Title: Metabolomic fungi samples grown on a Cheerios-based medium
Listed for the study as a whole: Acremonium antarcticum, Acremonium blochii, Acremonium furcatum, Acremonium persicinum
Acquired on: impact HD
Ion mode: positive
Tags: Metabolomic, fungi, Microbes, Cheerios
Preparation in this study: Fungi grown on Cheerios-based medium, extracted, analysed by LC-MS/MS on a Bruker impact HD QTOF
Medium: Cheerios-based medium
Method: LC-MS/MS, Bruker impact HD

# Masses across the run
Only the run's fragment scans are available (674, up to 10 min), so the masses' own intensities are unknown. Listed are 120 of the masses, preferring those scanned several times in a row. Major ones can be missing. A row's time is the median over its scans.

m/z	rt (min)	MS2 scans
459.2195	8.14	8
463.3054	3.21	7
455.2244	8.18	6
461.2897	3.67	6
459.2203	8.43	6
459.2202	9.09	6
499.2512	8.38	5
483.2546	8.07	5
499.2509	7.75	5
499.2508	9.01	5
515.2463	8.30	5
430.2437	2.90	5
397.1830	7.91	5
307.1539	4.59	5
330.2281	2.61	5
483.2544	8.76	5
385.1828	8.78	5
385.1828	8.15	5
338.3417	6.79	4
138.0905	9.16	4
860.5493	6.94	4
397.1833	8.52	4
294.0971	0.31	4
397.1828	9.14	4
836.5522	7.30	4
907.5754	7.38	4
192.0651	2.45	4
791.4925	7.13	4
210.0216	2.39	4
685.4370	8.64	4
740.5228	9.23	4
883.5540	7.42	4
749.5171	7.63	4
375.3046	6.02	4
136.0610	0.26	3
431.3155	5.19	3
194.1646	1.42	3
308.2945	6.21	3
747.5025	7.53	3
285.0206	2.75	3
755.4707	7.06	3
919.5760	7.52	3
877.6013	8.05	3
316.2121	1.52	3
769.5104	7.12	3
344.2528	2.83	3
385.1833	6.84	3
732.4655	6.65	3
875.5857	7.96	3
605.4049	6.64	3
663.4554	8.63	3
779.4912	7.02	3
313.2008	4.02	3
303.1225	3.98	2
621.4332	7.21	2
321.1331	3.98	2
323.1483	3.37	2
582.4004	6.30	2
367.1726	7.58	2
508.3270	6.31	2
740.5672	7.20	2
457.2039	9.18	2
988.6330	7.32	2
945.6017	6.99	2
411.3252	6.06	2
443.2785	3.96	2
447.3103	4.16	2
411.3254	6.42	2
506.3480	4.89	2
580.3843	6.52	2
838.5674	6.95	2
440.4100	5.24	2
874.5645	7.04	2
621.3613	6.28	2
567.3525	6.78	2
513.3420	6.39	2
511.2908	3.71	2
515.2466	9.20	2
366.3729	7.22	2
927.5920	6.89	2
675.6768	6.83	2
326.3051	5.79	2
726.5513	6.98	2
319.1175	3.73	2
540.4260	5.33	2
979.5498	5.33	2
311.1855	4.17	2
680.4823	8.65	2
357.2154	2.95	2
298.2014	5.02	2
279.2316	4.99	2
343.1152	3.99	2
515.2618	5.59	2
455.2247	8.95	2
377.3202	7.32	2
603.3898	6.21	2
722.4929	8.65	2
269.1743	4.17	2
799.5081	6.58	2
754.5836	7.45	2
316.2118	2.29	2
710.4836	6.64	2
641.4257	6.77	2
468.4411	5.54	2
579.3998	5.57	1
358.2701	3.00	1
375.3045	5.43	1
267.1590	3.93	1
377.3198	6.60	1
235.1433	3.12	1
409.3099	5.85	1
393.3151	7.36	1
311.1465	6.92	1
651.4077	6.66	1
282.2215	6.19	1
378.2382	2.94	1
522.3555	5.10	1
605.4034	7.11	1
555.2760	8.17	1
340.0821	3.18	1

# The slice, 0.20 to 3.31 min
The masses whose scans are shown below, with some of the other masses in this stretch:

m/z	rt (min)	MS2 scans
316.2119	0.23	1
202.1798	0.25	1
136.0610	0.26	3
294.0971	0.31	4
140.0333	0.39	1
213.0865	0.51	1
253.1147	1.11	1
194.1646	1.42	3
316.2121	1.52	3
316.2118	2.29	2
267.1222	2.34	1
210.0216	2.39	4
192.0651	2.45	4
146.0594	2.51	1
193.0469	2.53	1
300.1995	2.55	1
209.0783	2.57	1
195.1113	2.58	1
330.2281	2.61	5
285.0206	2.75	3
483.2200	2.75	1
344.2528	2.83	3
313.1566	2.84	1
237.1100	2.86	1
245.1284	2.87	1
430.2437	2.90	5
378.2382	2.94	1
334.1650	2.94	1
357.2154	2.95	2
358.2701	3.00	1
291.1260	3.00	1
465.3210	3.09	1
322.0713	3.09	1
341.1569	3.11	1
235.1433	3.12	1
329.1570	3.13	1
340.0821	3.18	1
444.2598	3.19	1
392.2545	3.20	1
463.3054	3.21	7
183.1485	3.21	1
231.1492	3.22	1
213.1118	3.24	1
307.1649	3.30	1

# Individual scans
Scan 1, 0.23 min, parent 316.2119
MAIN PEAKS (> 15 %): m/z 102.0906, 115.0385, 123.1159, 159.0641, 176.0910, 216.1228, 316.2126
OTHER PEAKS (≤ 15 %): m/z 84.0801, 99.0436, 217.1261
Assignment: [M+H]+ of C16H29NO5; a weak lead is COC(=O)CCC(=O)OCCN1C(C)(C)CC(O)CC1(C)C or something close to it. (p = 0.52).
Peak formulas, by exact mass:
316.2126 C16H30NO5+ (precursor)
216.1228 C10H18NO4+
176.0910 C7H14NO4+
159.0641 C7H11O4+
123.1159 C9H15+
115.0385 C5H7O3+
102.0906 C5H12NO+
99.0436 C5H7O2+
84.0801 C5H10N+
Possible structures for C16H29NO5 [M+H]+ (probability):
COC(=O)CCC(=O)OCCN1C(C)(C)CC(O)CC1(C)C 0.37
C=C(CC(=O)OC)OOCCN1C(C)(C)CC(O)CC1(C)C 0.06
COC(=O)CCC(=O)OCCN1C(C)(C)CCC(O)C1(C)C 0.03
other 0.54

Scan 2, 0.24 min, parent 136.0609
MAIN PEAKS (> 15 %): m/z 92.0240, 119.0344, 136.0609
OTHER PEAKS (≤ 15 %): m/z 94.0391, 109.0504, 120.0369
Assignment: Neutral formula C5H5N5 ([M+H]+); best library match Adenine, SMILES Nc1ncnc2[nH]cnc12.
Peak formulas, by exact mass:
136.0609 C5H6N5+ (precursor)
119.0344 C5H3N4+ (loss of NH3)
109.0504 C4H5N4+ (loss of HCN)
94.0391 C4H4N3+ (loss of CH2N2)
92.0240 C4H2N3+ (loss of CH4N2)

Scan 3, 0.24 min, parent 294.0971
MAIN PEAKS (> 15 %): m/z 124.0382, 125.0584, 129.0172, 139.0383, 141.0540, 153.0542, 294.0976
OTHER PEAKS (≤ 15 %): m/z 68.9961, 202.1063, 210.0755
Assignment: Best formula C14H15NO6 as [M+H]+; not identified further.
Peak formulas, by exact mass:
294.0976 C14H16NO6+ (precursor)
210.0755 C10H12NO4+ (loss of C4H4O2)
153.0542 C8H9O3+
141.0540 C7H9O3+
139.0383 C7H7O3+
129.0172 C5H5O4+
125.0584 C7H9O2+
124.0382 C6H6NO2+
68.9961 C3HO2+

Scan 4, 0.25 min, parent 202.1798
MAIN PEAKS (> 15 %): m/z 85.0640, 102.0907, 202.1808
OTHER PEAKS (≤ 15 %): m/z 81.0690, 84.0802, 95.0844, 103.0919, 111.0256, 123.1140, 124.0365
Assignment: [M+H]+ of C11H23NO2; best candidate, uncertain: 4-Hydroxy-1-(2-hydroxyethyl)-2,2,6,6-tetramethylpiperidine, CC1(C)CC(O)CC(C)(C)N1CCO. (p = 0.52). Likely class: Piperidines. A better scan would help confirm this.
Peak formulas, by exact mass:
202.1808 C11H24NO2+ (precursor)
102.0907 C5H12NO+
85.0640 C5H9O+
84.0802 C5H10N+
81.0690 C6H9+
Possible structures for C11H23NO2 [M+H]+ (probability):
4-Hydroxy-1-(2-hydroxyethyl)-2,2,6,6-tetramethylpiperidine, CC1(C)CC(O)CC(C)(C)N1CCO 0.52
2,2-diethyl-1-hydroxy-6,6-dimethylpiperidin-4-ol, CCC1(CC)CC(O)CC(C)(C)N1O 0.04
1-(2-hydroxyethyl)-2,2,5,6-tetramethylpiperidin-4-ol, CC1C(O)CC(C)(C)N(CCO)C1C 0.03
1-(1-hydroxyethyl)-2,2,6,6-tetramethylpiperidin-4-ol, CC(O)N1C(C)(C)CC(O)CC1(C)C 0.03
1-hydroxy-2,2,6-trimethyl-6-propylpiperidin-4-ol, CCCC1(C)CC(O)CC(C)(C)N1O 0.03
other 0.35

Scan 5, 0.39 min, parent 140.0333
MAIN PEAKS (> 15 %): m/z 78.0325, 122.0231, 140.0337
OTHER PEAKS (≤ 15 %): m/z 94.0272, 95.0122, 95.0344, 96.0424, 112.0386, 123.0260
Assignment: Putatively 6-hydroxynicotinate (C6H5NO3, [M+H]+): O=C(O)c1ccc(O)nc1.
Peak formulas, by exact mass:
140.0337 C6H6NO3+ (precursor)
122.0231 C6H4NO2+ (loss of H2O)
112.0386 C5H6NO2+ (loss of CO)
95.0122 C5H3O2+ (loss of CH3NO)

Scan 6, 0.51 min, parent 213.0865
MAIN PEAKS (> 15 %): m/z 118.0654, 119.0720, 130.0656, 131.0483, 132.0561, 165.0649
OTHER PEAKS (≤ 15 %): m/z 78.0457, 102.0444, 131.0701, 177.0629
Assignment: Likely NC(CO)C(O)c1ccc([N+](=O)[O-])cc1 (C9H12N2O4, [M+H]+). (p = 0.74).
Peak formulas, by exact mass:
165.0649 C8H9N2O2+ (loss of CH4O2)
131.0701 C6H11O3+ (loss of C3H2N2O)
119.0720 C8H9N+•
118.0654 C8H8N+ (loss of CH5NO4)
78.0457 C6H6+•
Possible structures for C9H12N2O4 [M+H]+ (probability):
NC(CO)C(O)c1ccc([N+](=O)[O-])cc1 0.74
other 0.26

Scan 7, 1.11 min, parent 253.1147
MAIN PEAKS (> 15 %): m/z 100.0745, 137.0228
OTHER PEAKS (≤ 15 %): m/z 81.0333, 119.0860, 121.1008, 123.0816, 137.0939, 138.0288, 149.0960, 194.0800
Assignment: By mass alone: 81.0333 C5H5O+. Formula: undetermined. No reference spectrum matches.

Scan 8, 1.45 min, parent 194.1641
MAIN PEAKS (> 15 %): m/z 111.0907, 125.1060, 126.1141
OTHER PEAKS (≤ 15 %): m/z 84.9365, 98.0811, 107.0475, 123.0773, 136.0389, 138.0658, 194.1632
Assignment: The ion is C11H20N3+. (p = 0.99).
Peak formulas, by exact mass:
194.1632 C11H20N3+ (precursor)
125.1060 C7H13N2+ (loss of C4H7N)
111.0907 C6H11N2+ (loss of C5H9N)

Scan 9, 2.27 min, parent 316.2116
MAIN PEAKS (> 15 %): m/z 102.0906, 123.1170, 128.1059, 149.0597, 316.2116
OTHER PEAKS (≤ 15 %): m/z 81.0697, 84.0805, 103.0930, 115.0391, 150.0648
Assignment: Likely formula C16H29NO5 ([M+H]+, ion C16H30NO5+). (p = 0.89).
Peak formulas, by exact mass:
316.2116 C16H30NO5+ (precursor)
149.0597 C9H9O2+
128.1059 C7H14NO+
123.1170 C9H15+
115.0391 C5H7O3+
102.0906 C5H12NO+
84.0805 C5H10N+
81.0697 C6H9+
Possible structures for C16H29NO5 [M+H]+ (probability):
COC(=O)CCC(=O)OCCN1C(C)(C)CC(O)CC1(C)C 0.11
CC1(C)CC(OC(=O)CCCC(=O)O)CC(C)(C)N1CCO (in silico) 0.03
COC(=O)CCC(=O)OC1CC(C)(C)N(CCO)C(C)(C)C1 (in silico) 0.03
other 0.83

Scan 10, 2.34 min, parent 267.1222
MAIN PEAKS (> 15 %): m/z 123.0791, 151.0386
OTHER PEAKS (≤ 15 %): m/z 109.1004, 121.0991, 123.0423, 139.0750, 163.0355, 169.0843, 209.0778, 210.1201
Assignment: Ion formula probably C14H19O5+. (p = 0.74).
Peak formulas, by exact mass:
169.0843 C9H13O3+ (loss of C5H6O2)
151.0386 C8H7O3+
139.0750 C8H11O2+
109.1004 C8H13+

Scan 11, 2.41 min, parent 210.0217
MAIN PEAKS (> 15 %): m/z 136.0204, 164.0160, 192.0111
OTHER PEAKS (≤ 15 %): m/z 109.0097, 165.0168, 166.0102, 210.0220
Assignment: Likely formula C9H7NO3S ([M+H]+, ion C9H8NO3S+). (p = 1.00).
Peak formulas, by exact mass:
210.0220 C9H8NO3S+ (precursor)
192.0111 C9H6NO2S+ (loss of H2O)
164.0160 C8H6NOS+ (loss of CH2O2)
136.0204 C7H6NS+ (loss of C2H2O3)
109.0097 C6H5S+
Possible structures for C9H7NO3S [M+H]+ (probability):
2-(2-oxo-1,3-benzothiazol-3-yl)acetic acid, O=C(O)Cn1c(=O)sc2ccccc21 0.17
2-(2-thiophen-2-yl-1,3-oxazol-4-yl)acetic acid, O=C(O)Cc1coc(-c2cccs2)n1 0.09
other 0.74

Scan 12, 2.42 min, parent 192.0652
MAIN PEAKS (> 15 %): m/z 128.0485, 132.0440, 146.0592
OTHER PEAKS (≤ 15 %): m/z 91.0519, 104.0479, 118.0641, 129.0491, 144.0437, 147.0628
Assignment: [M+H]+ of (2-oxo-2,3-dihydro-1H-indol-3-yl)acetic acid (C10H9NO3); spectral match. O=C(O)CC1C(O)=Nc2ccccc21 Could also be 2-oxo-1,2,3,4-tetrahydroquinoline-4-carboxylic acid (O=C1CC(C(=O)O)c2ccccc2N1). Class: Indoles and derivatives.
Peak formulas, by exact mass:
146.0592 C9H8NO+ (loss of CH2O2)
132.0440 C8H6NO+ (loss of C2H4O2)
128.0485 C9H6N+ (loss of CH2O2 + H2O)
118.0641 C8H8N+ (loss of C2H2O3)

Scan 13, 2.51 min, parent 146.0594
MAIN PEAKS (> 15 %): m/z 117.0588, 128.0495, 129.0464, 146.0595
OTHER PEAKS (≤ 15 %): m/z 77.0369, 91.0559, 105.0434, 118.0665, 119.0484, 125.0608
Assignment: The ion is C9H8NO+. Possibly formed in the source. (p = 0.93).
Peak formulas, by exact mass:
146.0595 C9H8NO+ (precursor)
128.0495 C9H6N+ (loss of H2O)
119.0484 C8H7O+ (loss of HCN)

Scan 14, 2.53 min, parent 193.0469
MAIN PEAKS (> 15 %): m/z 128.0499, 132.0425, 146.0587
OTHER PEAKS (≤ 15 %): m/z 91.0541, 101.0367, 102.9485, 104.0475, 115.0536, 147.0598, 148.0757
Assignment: Ion formula probably C8H10NaO4+. Another ion of the same compound would help confirm this.

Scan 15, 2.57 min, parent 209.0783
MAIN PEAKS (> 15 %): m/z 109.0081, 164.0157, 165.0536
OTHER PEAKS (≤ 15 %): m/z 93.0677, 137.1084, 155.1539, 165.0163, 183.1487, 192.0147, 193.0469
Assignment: Formula: undetermined. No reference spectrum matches.

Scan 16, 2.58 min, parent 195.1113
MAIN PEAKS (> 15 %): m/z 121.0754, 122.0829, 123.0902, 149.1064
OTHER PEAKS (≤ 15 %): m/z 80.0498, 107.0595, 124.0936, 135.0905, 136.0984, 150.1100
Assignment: Likely formula C10H14N2O2 ([M+H]+, ion C10H15N2O2+). (p = 0.90).
Peak formulas, by exact mass:
149.1064 C9H13N2+ (loss of CH2O2)
135.0905 C8H11N2+ (loss of C2H4O2)
122.0829 C7H10N2+•
121.0754 C7H9N2+ (loss of C3H6O2)
107.0595 C6H7N2+ (loss of C4H8O2)

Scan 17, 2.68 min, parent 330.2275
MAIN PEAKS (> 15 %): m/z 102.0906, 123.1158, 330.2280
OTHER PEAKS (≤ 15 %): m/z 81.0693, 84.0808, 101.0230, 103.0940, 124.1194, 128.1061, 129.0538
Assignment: Likely formula C17H31NO5 ([M+H]+, ion C17H32NO5+). (p = 0.90). Likely class: Fatty Acyls.
Peak formulas, by exact mass:
330.2280 C17H32NO5+ (precursor)
129.0538 C6H9O3+
128.1061 C7H14NO+
123.1158 C9H15+
102.0906 C5H12NO+
101.0230 C4H5O3+
84.0808 C5H10N+
81.0693 C6H9+
Possible structures for C17H31NO5 [M+H]+ (probability):
CCOC(=O)CCC(=O)OC1CC(C)(C)N(CCO)C(C)(C)C1 (in silico) 0.20
CCOC(=O)CCC(=O)OC(C)N1C(C)(C)CC(O)CC1(C)C 0.03
other 0.77

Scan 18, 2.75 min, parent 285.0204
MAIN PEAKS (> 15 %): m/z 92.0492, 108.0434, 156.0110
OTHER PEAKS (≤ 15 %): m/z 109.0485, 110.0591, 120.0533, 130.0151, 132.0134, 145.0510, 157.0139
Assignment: C10H9ClN4O2S, seen as [M+H]+. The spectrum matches Sulfachloropyridazine, c1cc(Cl)nnc1NS(=O)(=O)c1ccc(N)cc1 (MSI level 2).
Peak formulas, by exact mass:
156.0110 C6H6NO2S+ (*S(=O)(=O)c1ccc(N)cc1)
130.0151 C4H5ClN3+ (*Nc1ccc(Cl)nn1)
110.0591 C6H8NO+
108.0434 C6H6NO+
92.0492 C6H6N+ (*c1ccc(N)cc1)

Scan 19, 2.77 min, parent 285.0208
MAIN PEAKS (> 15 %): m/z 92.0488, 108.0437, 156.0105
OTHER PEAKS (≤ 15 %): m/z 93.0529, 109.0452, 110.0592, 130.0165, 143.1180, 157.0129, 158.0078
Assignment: Putatively Sulfachloropyridazine (C10H9ClN4O2S, [M+H]+): Nc1ccc(S(=O)(=O)Nc2ccc(Cl)nn2)cc1.
Peak formulas, by exact mass:
156.0105 C6H6NO2S+ (*S(=O)(=O)c1ccc(N)cc1)
130.0165 C4H5ClN3+ (*Nc1ccc(Cl)nn1)
110.0592 C6H8NO+
108.0437 C6H6NO+
92.0488 C6H6N+ (*c1ccc(N)cc1)

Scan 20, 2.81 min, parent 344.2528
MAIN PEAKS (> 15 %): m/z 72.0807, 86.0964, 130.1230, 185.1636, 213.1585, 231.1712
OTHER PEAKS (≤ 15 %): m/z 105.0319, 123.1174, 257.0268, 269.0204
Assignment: Ion formula probably C17H34N3O4+. A better scan would help confirm this. (p = 0.78).
Peak formulas, by exact mass:
231.1712 C14H21N3+•
213.1585 C11H21N2O2+
185.1636 C10H21N2O+
130.1230 C7H16NO+
86.0964 C5H12N+
72.0807 C4H10N+
Possible structures for C17H33N3O4 [M+H]+ (probability):
Leu-Val-Ile, CCC(C)C(NC(=O)C(NC(=O)C(N)CC(C)C)C(C)C)C(=O)O 0.10
Val-Ile-Leu, CCC(C)C(NC(=O)C(N)C(C)C)C(=O)NC(CC(C)C)C(=O)O 0.03
Ile-Val-Ile, CCC(C)C(N)C(=O)NC(C(=O)NC(C(=O)O)C(C)CC)C(C)C 0.03
other 0.84

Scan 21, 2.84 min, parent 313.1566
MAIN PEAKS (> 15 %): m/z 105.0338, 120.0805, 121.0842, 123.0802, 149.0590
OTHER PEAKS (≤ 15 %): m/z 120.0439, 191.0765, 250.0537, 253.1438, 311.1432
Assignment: By mass alone: 120.0805 C8H10N+. Commonly read as 120.0805 (phenylalanine immonium), though other structures fit. Formula: undetermined. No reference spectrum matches.

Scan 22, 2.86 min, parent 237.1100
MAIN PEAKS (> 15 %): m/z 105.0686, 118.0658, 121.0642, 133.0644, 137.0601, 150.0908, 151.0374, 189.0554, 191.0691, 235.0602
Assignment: By mass alone: 105.0686 C8H9+. Formula: undetermined. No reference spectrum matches.

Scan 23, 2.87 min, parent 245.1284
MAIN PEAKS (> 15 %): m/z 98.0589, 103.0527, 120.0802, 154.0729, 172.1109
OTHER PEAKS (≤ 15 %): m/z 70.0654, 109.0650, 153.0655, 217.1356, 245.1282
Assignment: The ion is C14H17N2O2+. (p = 1.00). Likely class: Carboxylic acids and derivatives.
Peak formulas, by exact mass:
245.1282 C14H17N2O2+ (precursor)
172.1109 C12H14N+ (loss of C2H3NO2)
154.0729 C7H10N2O2+•
153.0655 C7H9N2O2+ (loss of C7H8)
120.0802 C8H10N+
109.0650 C7H9O+
98.0589 C5H8NO+
70.0654 C4H8N+

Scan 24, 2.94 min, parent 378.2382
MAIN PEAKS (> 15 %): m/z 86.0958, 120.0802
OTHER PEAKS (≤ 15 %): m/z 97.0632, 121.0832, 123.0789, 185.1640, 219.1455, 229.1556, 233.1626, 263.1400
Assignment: [M+H]+ of C20H31N3O4; a weak lead is Phe-Leu-Val, CC(C)CC(NC(=O)C(N)Cc1ccccc1)C(=O)NC(C(=O)O)C(C)C or something close to it. (p = 0.51).
Peak formulas, by exact mass:
233.1626 C14H21N2O+
229.1556 C14H19N3+•
185.1640 C10H21N2O+
120.0802 C8H10N+
86.0958 C5H12N+

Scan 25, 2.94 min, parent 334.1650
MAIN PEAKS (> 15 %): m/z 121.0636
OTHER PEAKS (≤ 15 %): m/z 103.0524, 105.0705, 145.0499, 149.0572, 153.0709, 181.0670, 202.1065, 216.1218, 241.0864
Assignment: Likely formula C18H23NO5 ([M+H]+, ion C18H24NO5+). (p = 0.80).
Peak formulas, by exact mass:
216.1218 C10H18NO4+
202.1065 C9H16NO4+
121.0636 C8H9O+

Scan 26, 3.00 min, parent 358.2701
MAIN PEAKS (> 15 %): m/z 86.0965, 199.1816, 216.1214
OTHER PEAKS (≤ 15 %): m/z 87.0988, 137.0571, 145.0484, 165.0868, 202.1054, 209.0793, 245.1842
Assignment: Ion formula probably C18H36N3O4+. (p = 0.58).
Peak formulas, by exact mass:
245.1842 C12H25N2O3+
216.1214 C10H18NO4+
202.1054 C9H16NO4+
165.0868 C5H13N2O4+
145.0484 C6H9O4+
86.0965 C5H12N+
Possible structures for C18H35N3O4 [M+H]+ (probability):
Leu-leu-leu, CC(C)CC(N)C(=O)NC(CC(C)C)C(=O)NC(CC(C)C)C(=O)O 0.21
Ile-Ile-Ile, CCC(C)C(N)C(=O)NC(C(=O)NC(C(=O)O)C(C)CC)C(C)CC 0.08
Leu-Ile-Ile, CCC(C)C(NC(=O)C(NC(=O)C(N)CC(C)C)C(C)CC)C(=O)O 0.05
Leu-Leu-Ile, CCC(C)C(NC(=O)C(CC(C)C)NC(=O)C(N)CC(C)C)C(=O)O 0.04
Ile-Leu-Leu, CCC(C)C(N)C(=O)NC(CC(C)C)C(=O)NC(CC(C)C)C(=O)O 0.04
other 0.58

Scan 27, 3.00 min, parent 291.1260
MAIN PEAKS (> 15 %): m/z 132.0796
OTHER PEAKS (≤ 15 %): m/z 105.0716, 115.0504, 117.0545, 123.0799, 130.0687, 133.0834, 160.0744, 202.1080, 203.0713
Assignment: By mass alone: 132.0796 C9H10N+, 117.0545 C5H9O3+. Formula: undetermined. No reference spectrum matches.

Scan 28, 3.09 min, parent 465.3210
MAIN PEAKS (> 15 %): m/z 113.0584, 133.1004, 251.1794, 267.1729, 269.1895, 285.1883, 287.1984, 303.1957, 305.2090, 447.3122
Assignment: Ion formula probably C27H45O6+. (p = 0.80).
Peak formulas, by exact mass:
305.2090 C19H29O3+
303.1957 C19H27O3+
287.1984 C19H27O2+
251.1794 C19H23+
133.1004 C10H13+
113.0584 C6H9O2+
Possible structures for C27H44O6 [M+H]+ (probability):
atroviolacegenin, CC1C2C(CC3C4CC(O)C5CC(O)C(O)CC5(C)C4CCC32C)OC12CCC(CO)CO2 0.22
CC1CCC2(OC1)OC1C(O)C3C4CCC5C(O)C(O)C(O)CC5(C)C4CCC3(C)C1C2C 0.03
other 0.75

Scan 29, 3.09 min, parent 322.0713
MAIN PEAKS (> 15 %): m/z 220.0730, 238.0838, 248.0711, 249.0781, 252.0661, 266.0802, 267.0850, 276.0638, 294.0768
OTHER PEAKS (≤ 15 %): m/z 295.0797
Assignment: Ion formula probably C18H12NO5+.

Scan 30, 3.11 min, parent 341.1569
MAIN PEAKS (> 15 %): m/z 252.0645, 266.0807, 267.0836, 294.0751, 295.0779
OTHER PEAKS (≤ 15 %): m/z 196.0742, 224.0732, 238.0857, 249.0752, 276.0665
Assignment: Ion formula probably C15H26NaO7+. This spectrum alone may not be enough to confirm it. Much of the strong signal is not assigned to this ion.

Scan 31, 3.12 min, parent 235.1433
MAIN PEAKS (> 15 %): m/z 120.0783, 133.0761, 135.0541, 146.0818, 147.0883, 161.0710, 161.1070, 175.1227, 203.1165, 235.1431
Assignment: Ion formula probably C13H19N2O2+. This spectrum alone may not be enough to confirm it. (p = 0.78).
Peak formulas, by exact mass:
235.1431 C13H19N2O2+ (precursor)
203.1165 C12H15N2O+ (loss of CH4O)
175.1227 C11H15N2+ (loss of C2H4O2)
161.1070 C10H13N2+ (loss of C3H6O2)
161.0710 C9H9N2O+ (loss of C4H10O)
135.0541 C7H7N2O+
133.0761 C8H9N2+
Possible structures for C13H18N2O2 [M+H]+ (probability):
Fungerin, COC(=O)C=Cc1ncn(C)c1CC=C(C)C 0.38
other 0.62

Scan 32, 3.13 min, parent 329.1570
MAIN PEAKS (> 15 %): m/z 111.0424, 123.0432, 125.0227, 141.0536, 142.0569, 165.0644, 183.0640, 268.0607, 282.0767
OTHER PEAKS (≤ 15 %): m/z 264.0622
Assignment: Formula: undetermined. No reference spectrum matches.

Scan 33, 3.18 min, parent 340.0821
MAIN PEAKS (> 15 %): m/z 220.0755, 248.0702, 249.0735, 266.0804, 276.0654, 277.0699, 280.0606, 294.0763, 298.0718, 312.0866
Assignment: Ion formula probably C18H14NO6+. (p = 0.53).
Peak formulas, by exact mass:
312.0866 C17H14NO5+ (loss of CO)
294.0763 C17H12NO4+ (loss of CH2O2)
280.0606 C16H10NO4+ (loss of C2H4O2)
276.0654 C17H10NO3+ (loss of CH2O2 + H2O)
266.0804 C16H12NO3+ (loss of C2H2O3)
248.0702 C16H10NO2+ (loss of C2H4O4)
220.0755 C15H10NO+

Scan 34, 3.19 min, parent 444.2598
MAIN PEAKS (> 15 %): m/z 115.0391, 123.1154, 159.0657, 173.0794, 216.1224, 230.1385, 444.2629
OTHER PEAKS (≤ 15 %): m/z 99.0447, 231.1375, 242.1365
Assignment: Ion formula probably C22H38NO8+. (p = 0.69).
Peak formulas, by exact mass:
242.1365 C12H20NO4+
231.1375 C15H19O2+
230.1385 C11H20NO4+
216.1224 C10H18NO4+
173.0794 C8H13O4+
123.1154 C9H15+
115.0391 C5H7O3+
Possible structures for C22H37NO8 [M+H]+ (probability):
CCOC(=O)CCC(=O)OCCN1C(C)(C)CC(OC(=O)CCC(=O)OC)CC1(C)C (in silico) 0.12
other 0.88

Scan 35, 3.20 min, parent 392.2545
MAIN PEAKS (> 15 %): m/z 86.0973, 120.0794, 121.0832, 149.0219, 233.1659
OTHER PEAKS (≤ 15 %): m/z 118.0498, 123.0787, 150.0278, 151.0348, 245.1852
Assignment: Likely formula C21H33N3O4 ([M+H]+, ion C21H34N3O4+). (p = 0.94). Likely class: Polypeptides.
Peak formulas, by exact mass:
245.1852 C12H25N2O3+
149.0219 C8H5O3+
120.0794 C8H10N+
118.0498 C4H8NO3+
Possible structures for C21H33N3O4 [M+H]+ (probability):
Phe-Leu-Ile, CCC(C)C(NC(=O)C(CC(C)C)NC(=O)C(N)Cc1ccccc1)C(=O)O 0.04
Phe-Ile-Leu, CCC(C)C(NC(=O)C(N)Cc1ccccc1)C(=O)NC(CC(C)C)C(=O)O 0.04
Ile-Phe-Ile, CCC(C)C(N)C(=O)NC(Cc1ccccc1)C(=O)NC(C(=O)O)C(C)CC 0.04
Leu-Phe-Leu, CC(C)CC(N)C(=O)NC(Cc1ccccc1)C(=O)NC(CC(C)C)C(=O)O 0.04
other 0.84

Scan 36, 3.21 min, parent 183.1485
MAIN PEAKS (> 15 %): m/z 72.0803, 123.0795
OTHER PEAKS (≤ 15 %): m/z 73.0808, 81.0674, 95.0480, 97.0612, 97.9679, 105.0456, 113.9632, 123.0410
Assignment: The ion is C10H19N2O+. A better scan would help confirm this. (p = 0.94).
Peak formulas, by exact mass:
95.0480 C6H7O+ (loss of C4H12N2)
72.0803 C4H10N+

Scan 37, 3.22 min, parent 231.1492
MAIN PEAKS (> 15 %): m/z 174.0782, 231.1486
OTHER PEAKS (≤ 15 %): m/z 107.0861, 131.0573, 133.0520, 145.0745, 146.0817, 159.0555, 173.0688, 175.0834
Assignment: By mass alone: 145.0745 C9H9N2+. Formula candidates: C14H19N2O+, score 0.69. Top candidate: [M+H]+ of C14H18N2O. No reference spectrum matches.

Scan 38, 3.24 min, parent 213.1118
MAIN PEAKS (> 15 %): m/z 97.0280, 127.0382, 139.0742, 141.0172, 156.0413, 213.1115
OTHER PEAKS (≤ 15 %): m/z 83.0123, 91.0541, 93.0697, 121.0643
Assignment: Likely formula C11H16O4 ([M+H]+, ion C11H17O4+). (p = 0.99). Likely class: Pyrans.
Peak formulas, by exact mass:
213.1115 C11H17O4+ (precursor)
156.0413 C7H8O4+•
141.0172 C6H5O4+ (loss of C5H12)
139.0742 C8H11O2+ (loss of C3H6O2)
127.0382 C6H7O3+ (loss of C5H10O)
121.0643 C8H9O+ (loss of C3H8O3)
97.0280 C5H5O2+
93.0697 C7H9+
91.0541 C7H7+
83.0123 C4H3O2+
Possible structures for C11H16O4 [M+H]+ (probability):
3-hydroxy-6-(hydroxymethyl)-2-pentylpyran-4-one, CCCCCc1oc(CO)cc(=O)c1O 0.21
other 0.79

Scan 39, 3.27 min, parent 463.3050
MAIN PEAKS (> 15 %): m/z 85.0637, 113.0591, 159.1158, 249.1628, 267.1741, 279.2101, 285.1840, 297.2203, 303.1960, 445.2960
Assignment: Likely formula C27H42O6 ([M+H]+, ion C27H43O6+). (p = 0.73).
Peak formulas, by exact mass:
297.2203 C21H29O+
285.1840 C19H25O2+
249.1628 C19H21+
159.1158 C12H15+
113.0591 C6H9O2+
85.0637 C5H9O+

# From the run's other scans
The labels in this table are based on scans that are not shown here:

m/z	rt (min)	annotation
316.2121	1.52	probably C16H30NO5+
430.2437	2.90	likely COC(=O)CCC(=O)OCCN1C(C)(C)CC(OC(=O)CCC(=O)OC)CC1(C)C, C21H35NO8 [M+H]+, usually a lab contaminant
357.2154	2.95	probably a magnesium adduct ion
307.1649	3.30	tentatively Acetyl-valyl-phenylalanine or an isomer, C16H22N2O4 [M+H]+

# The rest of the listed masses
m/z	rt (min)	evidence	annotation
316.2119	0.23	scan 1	tentatively COC(=O)CCC(=O)OCCN1C(C)(C)CC(O)CC1(C)C or an isomer, C16H29NO5 [M+H]+, usually a lab contaminant
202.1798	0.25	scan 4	tentatively 4-Hydroxy-1-(2-hydroxyethyl)-2,2,6,6-tetramethylpiperidine, C11H23NO2 [M+H]+, usually a lab contaminant
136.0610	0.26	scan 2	putatively Adenine, C5H5N5 [M+H]+
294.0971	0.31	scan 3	probably C14H15NO6 [M+H]+
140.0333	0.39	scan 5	putatively 6-hydroxynicotinate, C6H5NO3 [M+H]+
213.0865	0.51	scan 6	likely NC(CO)C(O)c1ccc([N+](=O)[O-])cc1, C9H12N2O4 [M+H]+
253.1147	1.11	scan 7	unlabelled
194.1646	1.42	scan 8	C11H20N3+
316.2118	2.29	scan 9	probably C16H29NO5 [M+H]+
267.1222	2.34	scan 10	tentatively C14H19O5+
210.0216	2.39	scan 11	probably C9H7NO3S [M+H]+
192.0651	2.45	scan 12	putatively (2-oxo-2,3-dihydro-1H-indol-3-yl)acetic acid or an isomer, C10H9NO3 [M+H]+
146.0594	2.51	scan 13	probably C9H8NO+
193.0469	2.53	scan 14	tentatively C8H10NaO4+
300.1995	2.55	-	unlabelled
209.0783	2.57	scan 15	unlabelled
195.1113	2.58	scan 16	probably C10H14N2O2 [M+H]+
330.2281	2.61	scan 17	probably C17H31NO5 [M+H]+
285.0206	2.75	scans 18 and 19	putatively Sulfachloropyridazine, C10H9ClN4O2S [M+H]+, often an added standard
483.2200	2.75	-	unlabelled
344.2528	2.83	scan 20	tentatively C17H34N3O4+
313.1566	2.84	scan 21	unlabelled
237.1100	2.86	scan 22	unlabelled
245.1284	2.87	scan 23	C14H17N2O2+
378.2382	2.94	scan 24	tentatively Phe-Leu-Val or an isomer, C20H31N3O4 [M+H]+
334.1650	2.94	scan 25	probably C18H23NO5 [M+H]+
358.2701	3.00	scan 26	tentatively C18H36N3O4+
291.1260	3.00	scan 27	unlabelled
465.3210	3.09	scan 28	tentatively C27H45O6+
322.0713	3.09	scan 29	tentatively C18H12NO5+
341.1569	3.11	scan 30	tentatively C15H26NaO7+ (the spectrum may be mixed)
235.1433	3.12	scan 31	tentatively C13H19N2O2+
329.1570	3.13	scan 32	unlabelled
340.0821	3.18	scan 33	tentatively C18H14NO6+
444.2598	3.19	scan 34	tentatively C22H38NO8+
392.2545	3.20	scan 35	probably C21H33N3O4 [M+H]+
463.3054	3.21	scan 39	probably C27H42O6 [M+H]+
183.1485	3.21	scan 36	probably C10H19N2O+
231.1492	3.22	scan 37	unlabelled
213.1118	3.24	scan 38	probably C11H16O4 [M+H]+